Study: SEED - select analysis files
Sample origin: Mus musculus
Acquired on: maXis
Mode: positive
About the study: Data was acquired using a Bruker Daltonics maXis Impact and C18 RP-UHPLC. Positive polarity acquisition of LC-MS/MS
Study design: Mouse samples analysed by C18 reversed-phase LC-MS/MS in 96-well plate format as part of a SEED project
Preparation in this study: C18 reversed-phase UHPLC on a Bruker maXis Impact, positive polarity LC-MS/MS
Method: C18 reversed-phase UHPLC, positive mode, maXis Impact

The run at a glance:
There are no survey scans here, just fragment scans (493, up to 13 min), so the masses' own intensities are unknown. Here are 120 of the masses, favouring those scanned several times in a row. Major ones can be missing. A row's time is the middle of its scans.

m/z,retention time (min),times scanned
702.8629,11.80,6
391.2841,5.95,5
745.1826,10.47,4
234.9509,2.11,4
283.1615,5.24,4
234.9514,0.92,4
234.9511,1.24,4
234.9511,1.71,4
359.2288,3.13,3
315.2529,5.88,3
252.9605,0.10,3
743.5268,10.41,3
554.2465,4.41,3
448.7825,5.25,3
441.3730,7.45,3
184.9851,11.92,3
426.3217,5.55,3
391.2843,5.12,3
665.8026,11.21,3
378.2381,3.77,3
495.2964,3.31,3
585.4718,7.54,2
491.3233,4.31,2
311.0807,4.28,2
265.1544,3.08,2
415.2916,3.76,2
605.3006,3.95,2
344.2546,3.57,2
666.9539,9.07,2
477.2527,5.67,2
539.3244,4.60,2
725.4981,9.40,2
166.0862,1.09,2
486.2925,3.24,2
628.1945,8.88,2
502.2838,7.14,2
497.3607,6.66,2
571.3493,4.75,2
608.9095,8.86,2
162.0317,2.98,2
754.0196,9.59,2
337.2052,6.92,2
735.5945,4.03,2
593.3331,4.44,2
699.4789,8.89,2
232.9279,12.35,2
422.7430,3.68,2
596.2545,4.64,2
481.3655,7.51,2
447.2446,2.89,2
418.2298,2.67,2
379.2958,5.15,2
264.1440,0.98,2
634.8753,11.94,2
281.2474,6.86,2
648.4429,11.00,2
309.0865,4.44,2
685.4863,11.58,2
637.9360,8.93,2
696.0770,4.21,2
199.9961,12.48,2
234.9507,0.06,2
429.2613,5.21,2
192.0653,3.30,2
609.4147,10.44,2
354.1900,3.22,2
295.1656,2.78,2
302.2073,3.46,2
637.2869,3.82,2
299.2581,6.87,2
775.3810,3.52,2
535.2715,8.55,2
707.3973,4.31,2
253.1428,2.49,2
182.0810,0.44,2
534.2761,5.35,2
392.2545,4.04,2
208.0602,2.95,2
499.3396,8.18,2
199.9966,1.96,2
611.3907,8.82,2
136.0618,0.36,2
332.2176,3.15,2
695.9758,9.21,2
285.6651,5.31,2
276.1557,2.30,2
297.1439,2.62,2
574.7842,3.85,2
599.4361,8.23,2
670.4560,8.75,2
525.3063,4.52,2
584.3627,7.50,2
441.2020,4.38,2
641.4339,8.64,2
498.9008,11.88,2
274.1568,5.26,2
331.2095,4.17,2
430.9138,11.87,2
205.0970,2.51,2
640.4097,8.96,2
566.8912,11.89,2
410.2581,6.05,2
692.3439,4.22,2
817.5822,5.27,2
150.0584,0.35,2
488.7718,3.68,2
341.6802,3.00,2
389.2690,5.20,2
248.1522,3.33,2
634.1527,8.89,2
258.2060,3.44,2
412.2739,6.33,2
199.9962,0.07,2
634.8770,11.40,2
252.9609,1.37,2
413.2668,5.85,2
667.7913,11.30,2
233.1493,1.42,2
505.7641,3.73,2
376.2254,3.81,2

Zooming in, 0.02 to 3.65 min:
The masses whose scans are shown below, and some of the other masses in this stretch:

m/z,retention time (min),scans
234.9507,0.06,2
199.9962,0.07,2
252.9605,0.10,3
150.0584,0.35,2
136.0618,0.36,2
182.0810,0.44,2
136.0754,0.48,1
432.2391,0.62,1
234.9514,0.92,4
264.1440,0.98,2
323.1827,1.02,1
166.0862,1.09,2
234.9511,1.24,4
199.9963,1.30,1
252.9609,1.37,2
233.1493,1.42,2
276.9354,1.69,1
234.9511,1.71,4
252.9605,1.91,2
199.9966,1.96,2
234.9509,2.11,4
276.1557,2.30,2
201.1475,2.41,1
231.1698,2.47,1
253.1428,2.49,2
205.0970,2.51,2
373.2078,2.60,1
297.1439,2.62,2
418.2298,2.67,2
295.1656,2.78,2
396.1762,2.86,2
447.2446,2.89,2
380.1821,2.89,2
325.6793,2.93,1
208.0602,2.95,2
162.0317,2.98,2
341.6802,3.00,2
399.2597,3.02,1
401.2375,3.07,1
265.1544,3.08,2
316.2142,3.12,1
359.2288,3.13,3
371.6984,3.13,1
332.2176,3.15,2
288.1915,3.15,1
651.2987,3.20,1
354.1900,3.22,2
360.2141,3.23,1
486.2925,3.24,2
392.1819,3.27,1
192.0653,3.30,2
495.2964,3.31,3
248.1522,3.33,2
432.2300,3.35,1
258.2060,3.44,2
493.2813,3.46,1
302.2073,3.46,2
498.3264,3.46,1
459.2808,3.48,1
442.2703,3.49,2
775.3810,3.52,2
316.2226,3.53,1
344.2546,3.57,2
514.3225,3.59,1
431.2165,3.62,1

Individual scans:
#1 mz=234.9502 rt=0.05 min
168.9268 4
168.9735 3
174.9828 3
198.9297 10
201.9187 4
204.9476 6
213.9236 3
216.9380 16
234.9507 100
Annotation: Reads as inorganic or metal-containing ion.

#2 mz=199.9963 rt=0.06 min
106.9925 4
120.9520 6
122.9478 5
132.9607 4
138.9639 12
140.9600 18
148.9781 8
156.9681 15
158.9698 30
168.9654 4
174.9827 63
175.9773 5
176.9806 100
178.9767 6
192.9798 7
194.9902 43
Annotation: Reads as inorganic or metal-containing ion.

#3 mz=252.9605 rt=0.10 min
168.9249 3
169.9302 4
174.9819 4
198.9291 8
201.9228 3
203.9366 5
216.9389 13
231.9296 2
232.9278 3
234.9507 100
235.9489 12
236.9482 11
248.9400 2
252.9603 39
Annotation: Reads as inorganic or metal-containing ion.

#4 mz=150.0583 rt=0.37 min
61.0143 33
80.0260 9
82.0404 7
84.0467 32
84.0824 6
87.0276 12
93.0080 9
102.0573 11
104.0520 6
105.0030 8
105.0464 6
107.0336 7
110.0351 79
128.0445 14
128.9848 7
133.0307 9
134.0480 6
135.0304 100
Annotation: The ion is C5H12NO2S+. This scan alone may not settle the call. Much of the strong signal is not assigned to this ion.

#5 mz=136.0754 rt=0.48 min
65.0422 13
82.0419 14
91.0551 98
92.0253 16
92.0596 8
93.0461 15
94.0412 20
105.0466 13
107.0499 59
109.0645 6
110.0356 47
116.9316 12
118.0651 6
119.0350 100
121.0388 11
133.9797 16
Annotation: The ion is C8H10NO+. May be an in-source fragment.

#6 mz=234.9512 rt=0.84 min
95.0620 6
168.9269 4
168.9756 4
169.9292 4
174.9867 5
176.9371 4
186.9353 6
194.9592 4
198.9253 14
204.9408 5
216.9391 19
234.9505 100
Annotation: Reads as inorganic or metal-containing ion.

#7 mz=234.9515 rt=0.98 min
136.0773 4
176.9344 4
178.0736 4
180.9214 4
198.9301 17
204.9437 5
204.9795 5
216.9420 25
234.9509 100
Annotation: Reads as inorganic or metal-containing ion. This scan alone may not settle the call.

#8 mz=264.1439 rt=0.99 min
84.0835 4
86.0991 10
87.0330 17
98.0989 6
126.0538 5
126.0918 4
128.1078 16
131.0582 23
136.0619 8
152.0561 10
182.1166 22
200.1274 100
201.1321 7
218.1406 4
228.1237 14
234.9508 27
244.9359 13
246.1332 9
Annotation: Best ion formula, uncertain: C11H22NO6+. This scan alone may not settle the call.
Peak formulas, by exact mass: m/z 128.1078 C7H14NO+; m/z 152.0561 C4H10NO5+; m/z 200.1274 C10H18NO3+; m/z 228.1237 C11H18NO4+; m/z 246.1332 C11H20NO5+
Candidates for C11H21NO6 [M+H]+, with the chance of each: 0.22 CC(C)CC(NCC(=O)C(O)C(O)CO)C(=O)O; 0.11 CC(C)CC(NCC1(O)OCC(O)C1O)C(=O)O (in silico); 0.67 something else

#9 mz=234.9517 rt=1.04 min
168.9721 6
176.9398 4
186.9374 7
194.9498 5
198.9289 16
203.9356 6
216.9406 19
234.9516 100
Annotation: Reads as inorganic or metal-containing ion.

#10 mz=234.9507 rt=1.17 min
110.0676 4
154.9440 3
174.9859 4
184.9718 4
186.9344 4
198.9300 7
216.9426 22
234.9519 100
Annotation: Reads as inorganic or metal-containing ion.

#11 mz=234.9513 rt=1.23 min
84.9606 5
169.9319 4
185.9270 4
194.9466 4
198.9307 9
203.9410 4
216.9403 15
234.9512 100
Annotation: Reads as inorganic or metal-containing ion.

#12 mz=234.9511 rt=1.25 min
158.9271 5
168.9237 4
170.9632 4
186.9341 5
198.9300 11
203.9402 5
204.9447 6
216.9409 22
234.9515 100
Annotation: Reads as inorganic or metal-containing ion.

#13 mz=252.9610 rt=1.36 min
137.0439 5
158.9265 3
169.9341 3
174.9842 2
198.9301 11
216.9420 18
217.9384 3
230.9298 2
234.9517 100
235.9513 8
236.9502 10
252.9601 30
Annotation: Reads as inorganic or metal-containing ion.

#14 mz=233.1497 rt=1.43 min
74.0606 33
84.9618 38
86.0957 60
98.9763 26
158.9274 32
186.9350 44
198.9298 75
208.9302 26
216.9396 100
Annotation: Best ion formula, uncertain: C10H21N2O4+. Much of the strong signal is not assigned to this ion.

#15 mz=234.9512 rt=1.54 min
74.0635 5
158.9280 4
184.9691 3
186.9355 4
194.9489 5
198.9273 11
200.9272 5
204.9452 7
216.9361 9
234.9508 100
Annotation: Reads as inorganic or metal-containing ion.

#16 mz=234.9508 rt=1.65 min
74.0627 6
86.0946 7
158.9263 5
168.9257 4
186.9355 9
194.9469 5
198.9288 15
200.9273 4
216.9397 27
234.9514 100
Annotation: Reads as inorganic or metal-containing ion.

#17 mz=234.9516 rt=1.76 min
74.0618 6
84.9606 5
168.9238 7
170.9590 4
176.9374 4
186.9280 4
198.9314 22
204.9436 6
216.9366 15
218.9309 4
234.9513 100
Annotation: Reads as inorganic or metal-containing ion.

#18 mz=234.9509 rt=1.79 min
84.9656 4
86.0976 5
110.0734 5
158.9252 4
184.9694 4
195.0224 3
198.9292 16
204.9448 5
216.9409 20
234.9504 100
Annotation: Reads as inorganic or metal-containing ion.

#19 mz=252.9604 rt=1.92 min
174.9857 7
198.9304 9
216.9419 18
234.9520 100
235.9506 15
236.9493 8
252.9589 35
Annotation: Reads as inorganic or metal-containing ion.

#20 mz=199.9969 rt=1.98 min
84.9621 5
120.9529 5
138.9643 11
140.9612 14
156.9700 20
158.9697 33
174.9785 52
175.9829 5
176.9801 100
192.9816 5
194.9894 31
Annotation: Reads as inorganic or metal-containing ion.

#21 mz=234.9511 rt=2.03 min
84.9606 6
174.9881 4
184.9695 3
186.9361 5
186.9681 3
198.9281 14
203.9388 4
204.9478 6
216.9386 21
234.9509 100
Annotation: Reads as inorganic or metal-containing ion.

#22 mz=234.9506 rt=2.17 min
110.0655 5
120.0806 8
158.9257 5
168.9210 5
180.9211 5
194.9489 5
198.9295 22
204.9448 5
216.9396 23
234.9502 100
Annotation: Reads as inorganic or metal-containing ion.

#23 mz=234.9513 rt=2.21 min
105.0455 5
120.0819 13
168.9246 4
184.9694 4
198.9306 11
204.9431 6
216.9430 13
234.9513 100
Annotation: Reads as inorganic or metal-containing ion.

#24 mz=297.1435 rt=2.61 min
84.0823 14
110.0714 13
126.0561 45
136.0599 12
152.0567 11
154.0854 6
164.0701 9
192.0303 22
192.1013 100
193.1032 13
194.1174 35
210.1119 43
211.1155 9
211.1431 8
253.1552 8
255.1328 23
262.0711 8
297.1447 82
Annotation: Ion C14H21N2O5+, likely [M+H]+ of C14H20N2O5; structure open. Likely class: Carboxylic acids and derivatives. This scan alone may not settle the call.
Peak formulas, by exact mass: m/z 136.0599 C4H10NO4+; m/z 164.0701 C9H10NO2+; m/z 192.1013 C11H14NO2+; m/z 194.1174 C11H16NO2+; m/z 210.1119 C11H16NO3+; m/z 253.1552 C13H21N2O3+; m/z 297.1447 C14H21N2O5+ precursor
Candidates for C14H20N2O5 [M+H]+, with the chance of each: 0.07 CC(=O)NC(CCCCn1cc(O)c(=O)cc1C)C(=O)O (in silico); 0.05 CC(=O)NC(CCCCn1ccc(=O)c(O)c1C)C(=O)O (in silico); 0.04 CC(=O)NC(CCCCNCC(=O)c1ccco1)C(=O)O (in silico); 0.84 something else

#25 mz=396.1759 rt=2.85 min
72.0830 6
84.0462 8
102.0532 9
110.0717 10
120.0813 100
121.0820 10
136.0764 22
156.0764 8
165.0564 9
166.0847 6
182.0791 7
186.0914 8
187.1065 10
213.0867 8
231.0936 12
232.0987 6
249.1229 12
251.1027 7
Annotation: Ion C18H26N3O7+, likely [M+H]+ of C18H25N3O7; structure open. This scan alone may not settle the call.
Peak formulas, by exact mass: m/z 110.0717 C5H8N3+; m/z 120.0813 C8H10N+; m/z 136.0764 C8H10NO+; m/z 156.0764 C6H10N3O2+; m/z 186.0914 C12H12NO+; m/z 213.0867 C9H13N2O4+; m/z 249.1229 C13H17N2O3+; m/z 251.1027 C12H15N2O4+

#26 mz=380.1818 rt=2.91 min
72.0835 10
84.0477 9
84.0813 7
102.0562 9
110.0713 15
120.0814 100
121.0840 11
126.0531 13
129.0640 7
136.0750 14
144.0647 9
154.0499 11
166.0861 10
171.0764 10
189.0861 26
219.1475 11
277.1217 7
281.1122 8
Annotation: Ion C18H26N3O6+, likely [M+H]+ of C18H25N3O6; structure open.
Peak formulas, by exact mass: m/z 84.0813 C5H10N+; m/z 110.0713 C5H8N3+; m/z 120.0814 C8H10N+; m/z 136.0750 C8H10NO+; m/z 154.0499 C7H8NO3+; m/z 166.0861 C9H12NO2+; m/z 171.0764 C7H11N2O3+
Candidates for C18H25N3O6 [M+H]+, with the chance of each: 0.20 Val-Phe-Asp, CC(C)C(N)C(=O)NC(Cc1ccccc1)C(=O)NC(CC(=O)O)C(=O)O; 0.80 something else

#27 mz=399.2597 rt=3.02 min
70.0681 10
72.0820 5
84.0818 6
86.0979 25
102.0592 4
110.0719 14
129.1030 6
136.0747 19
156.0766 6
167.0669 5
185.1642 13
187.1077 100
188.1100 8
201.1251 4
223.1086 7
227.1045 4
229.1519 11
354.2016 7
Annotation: Ion C19H35N4O5+, likely [M+H]+ of C19H34N4O5; structure open. Likely class: Polypeptides.
Peak formulas, by exact mass: m/z 84.0818 C5H10N+; m/z 110.0719 C5H8N3+; m/z 129.1030 C6H13N2O+; m/z 136.0747 C6H8N4+•; m/z 156.0766 C6H10N3O2+; m/z 167.0669 C4H11N2O5+; m/z 185.1642 C10H21N2O+; m/z 187.1077 C8H15N2O3+; m/z 223.1086 C11H15N2O3+; m/z 354.2016 C17H28N3O5+
Candidates for C19H34N4O5 [M+H]+, with the chance of each: 0.06 CC(C)CC(N)C(=O)NC(C(=O)N1CCCC1C(=O)NC(C)C(=O)O)C(C)C (in silico); 0.04 CCC(C)C(N)C(=O)NC(C(=O)N1CCCC1C(=O)NC(C)C(=O)O)C(C)C (in silico); 0.04 CCC(C)C(NC(=O)C(N)C(C)C)C(=O)N1CCCC1C(=O)NC(C)C(=O)O (in silico); 0.86 something else

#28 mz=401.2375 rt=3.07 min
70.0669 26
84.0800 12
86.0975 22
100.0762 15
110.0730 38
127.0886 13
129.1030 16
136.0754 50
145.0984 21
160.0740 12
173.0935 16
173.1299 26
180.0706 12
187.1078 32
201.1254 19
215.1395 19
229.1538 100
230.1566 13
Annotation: Fragments with one fitting formula: 100.0762 C5H10NO+.

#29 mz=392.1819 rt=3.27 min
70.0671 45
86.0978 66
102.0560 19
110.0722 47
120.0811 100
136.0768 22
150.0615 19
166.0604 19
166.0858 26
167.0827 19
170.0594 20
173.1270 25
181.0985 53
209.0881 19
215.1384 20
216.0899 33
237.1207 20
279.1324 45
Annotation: Best ion formula, uncertain: C19H26N3O6+. Another ion of the same compound would help confirm this.
Peak formulas, by exact mass: m/z 102.0560 C4H8NO2+; m/z 110.0722 C5H8N3+; m/z 120.0811 C8H10N+; m/z 136.0768 C8H10NO+; m/z 166.0604 C7H8N3O2+; m/z 166.0858 C9H12NO2+; m/z 167.0827 C8H11N2O2+; m/z 170.0594 C11H8NO+; m/z 215.1384 C10H19N2O3+; m/z 216.0899 C12H12N2O2+•

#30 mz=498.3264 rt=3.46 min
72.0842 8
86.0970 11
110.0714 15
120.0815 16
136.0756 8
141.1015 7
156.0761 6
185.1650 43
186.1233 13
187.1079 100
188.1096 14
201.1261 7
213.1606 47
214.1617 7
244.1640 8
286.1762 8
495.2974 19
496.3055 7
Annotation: Ion C24H44N5O6+, likely [M+H]+ of C24H43N5O6; structure open. Likely class: Polypeptides.
Peak formulas, by exact mass: m/z 86.0970 C5H12N+; m/z 110.0714 C5H8N3+; m/z 120.0815 C8H10N+; m/z 136.0756 C8H10NO+; m/z 141.1015 C7H13N2O+; m/z 156.0761 C6H10N3O2+; m/z 185.1650 C10H21N2O+; m/z 186.1233 C8H16N3O2+; m/z 187.1079 C8H15N2O3+; m/z 213.1606 C11H21N2O2+; m/z 286.1762 C13H24N3O4+

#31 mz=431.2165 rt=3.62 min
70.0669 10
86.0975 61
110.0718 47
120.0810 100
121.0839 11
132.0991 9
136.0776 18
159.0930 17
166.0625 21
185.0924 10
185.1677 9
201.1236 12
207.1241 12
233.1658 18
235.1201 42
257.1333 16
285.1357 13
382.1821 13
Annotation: Fragments with one fitting formula: 120.0810 C8H10N+, 110.0718 C5H8N3+.

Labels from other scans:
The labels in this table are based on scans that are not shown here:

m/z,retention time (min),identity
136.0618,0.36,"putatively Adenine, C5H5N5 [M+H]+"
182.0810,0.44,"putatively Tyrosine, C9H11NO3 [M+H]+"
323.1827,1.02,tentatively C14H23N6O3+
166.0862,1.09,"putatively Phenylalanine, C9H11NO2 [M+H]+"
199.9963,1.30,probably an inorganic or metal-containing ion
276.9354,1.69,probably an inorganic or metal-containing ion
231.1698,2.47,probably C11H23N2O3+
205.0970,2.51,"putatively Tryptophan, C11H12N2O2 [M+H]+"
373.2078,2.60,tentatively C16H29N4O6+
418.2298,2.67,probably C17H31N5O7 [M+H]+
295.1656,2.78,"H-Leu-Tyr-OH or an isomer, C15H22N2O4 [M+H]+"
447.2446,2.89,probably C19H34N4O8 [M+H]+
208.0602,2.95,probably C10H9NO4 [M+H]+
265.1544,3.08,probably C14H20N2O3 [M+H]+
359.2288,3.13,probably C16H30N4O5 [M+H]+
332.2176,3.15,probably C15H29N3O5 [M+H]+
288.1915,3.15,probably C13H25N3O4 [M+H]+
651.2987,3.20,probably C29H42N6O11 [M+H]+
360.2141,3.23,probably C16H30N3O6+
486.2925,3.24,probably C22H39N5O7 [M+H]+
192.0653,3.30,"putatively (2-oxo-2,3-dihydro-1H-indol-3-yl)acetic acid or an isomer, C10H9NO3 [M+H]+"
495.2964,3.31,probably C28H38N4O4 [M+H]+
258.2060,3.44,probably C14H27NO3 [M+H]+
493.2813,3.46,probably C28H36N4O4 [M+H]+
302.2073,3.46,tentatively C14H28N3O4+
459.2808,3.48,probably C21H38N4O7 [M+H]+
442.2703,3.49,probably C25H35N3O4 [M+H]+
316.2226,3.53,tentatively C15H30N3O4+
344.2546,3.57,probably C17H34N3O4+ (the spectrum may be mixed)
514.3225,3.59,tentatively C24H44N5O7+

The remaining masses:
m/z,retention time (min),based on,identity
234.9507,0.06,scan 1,probably an inorganic or metal-containing ion
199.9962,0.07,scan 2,probably an inorganic or metal-containing ion
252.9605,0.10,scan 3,probably an inorganic or metal-containing ion
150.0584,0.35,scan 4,probably C5H12NO2S+ (the spectrum may be mixed)
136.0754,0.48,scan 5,probably C8H10NO+
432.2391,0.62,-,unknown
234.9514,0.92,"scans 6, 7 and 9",probably an inorganic or metal-containing ion
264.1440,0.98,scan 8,tentatively C11H22NO6+
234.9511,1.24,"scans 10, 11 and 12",probably an inorganic or metal-containing ion
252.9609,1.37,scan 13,probably an inorganic or metal-containing ion
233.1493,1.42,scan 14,tentatively C10H21N2O4+ (the spectrum may be mixed)
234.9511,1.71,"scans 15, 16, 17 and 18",probably an inorganic or metal-containing ion
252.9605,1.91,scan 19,probably an inorganic or metal-containing ion
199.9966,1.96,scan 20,probably an inorganic or metal-containing ion
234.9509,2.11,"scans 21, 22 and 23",probably an inorganic or metal-containing ion
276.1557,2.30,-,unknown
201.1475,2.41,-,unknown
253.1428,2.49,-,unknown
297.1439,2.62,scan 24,probably C14H20N2O5 [M+H]+
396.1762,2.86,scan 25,probably C18H25N3O7 [M+H]+
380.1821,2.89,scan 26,probably C18H25N3O6 [M+H]+
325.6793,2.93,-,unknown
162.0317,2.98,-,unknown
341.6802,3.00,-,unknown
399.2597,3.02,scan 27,probably C19H34N4O5 [M+H]+
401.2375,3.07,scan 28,unknown
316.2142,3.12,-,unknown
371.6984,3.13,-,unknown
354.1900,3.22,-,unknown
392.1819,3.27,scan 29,tentatively C19H26N3O6+
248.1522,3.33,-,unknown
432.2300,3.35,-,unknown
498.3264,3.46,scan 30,probably C24H43N5O6 [M+H]+
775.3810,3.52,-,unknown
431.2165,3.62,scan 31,unknown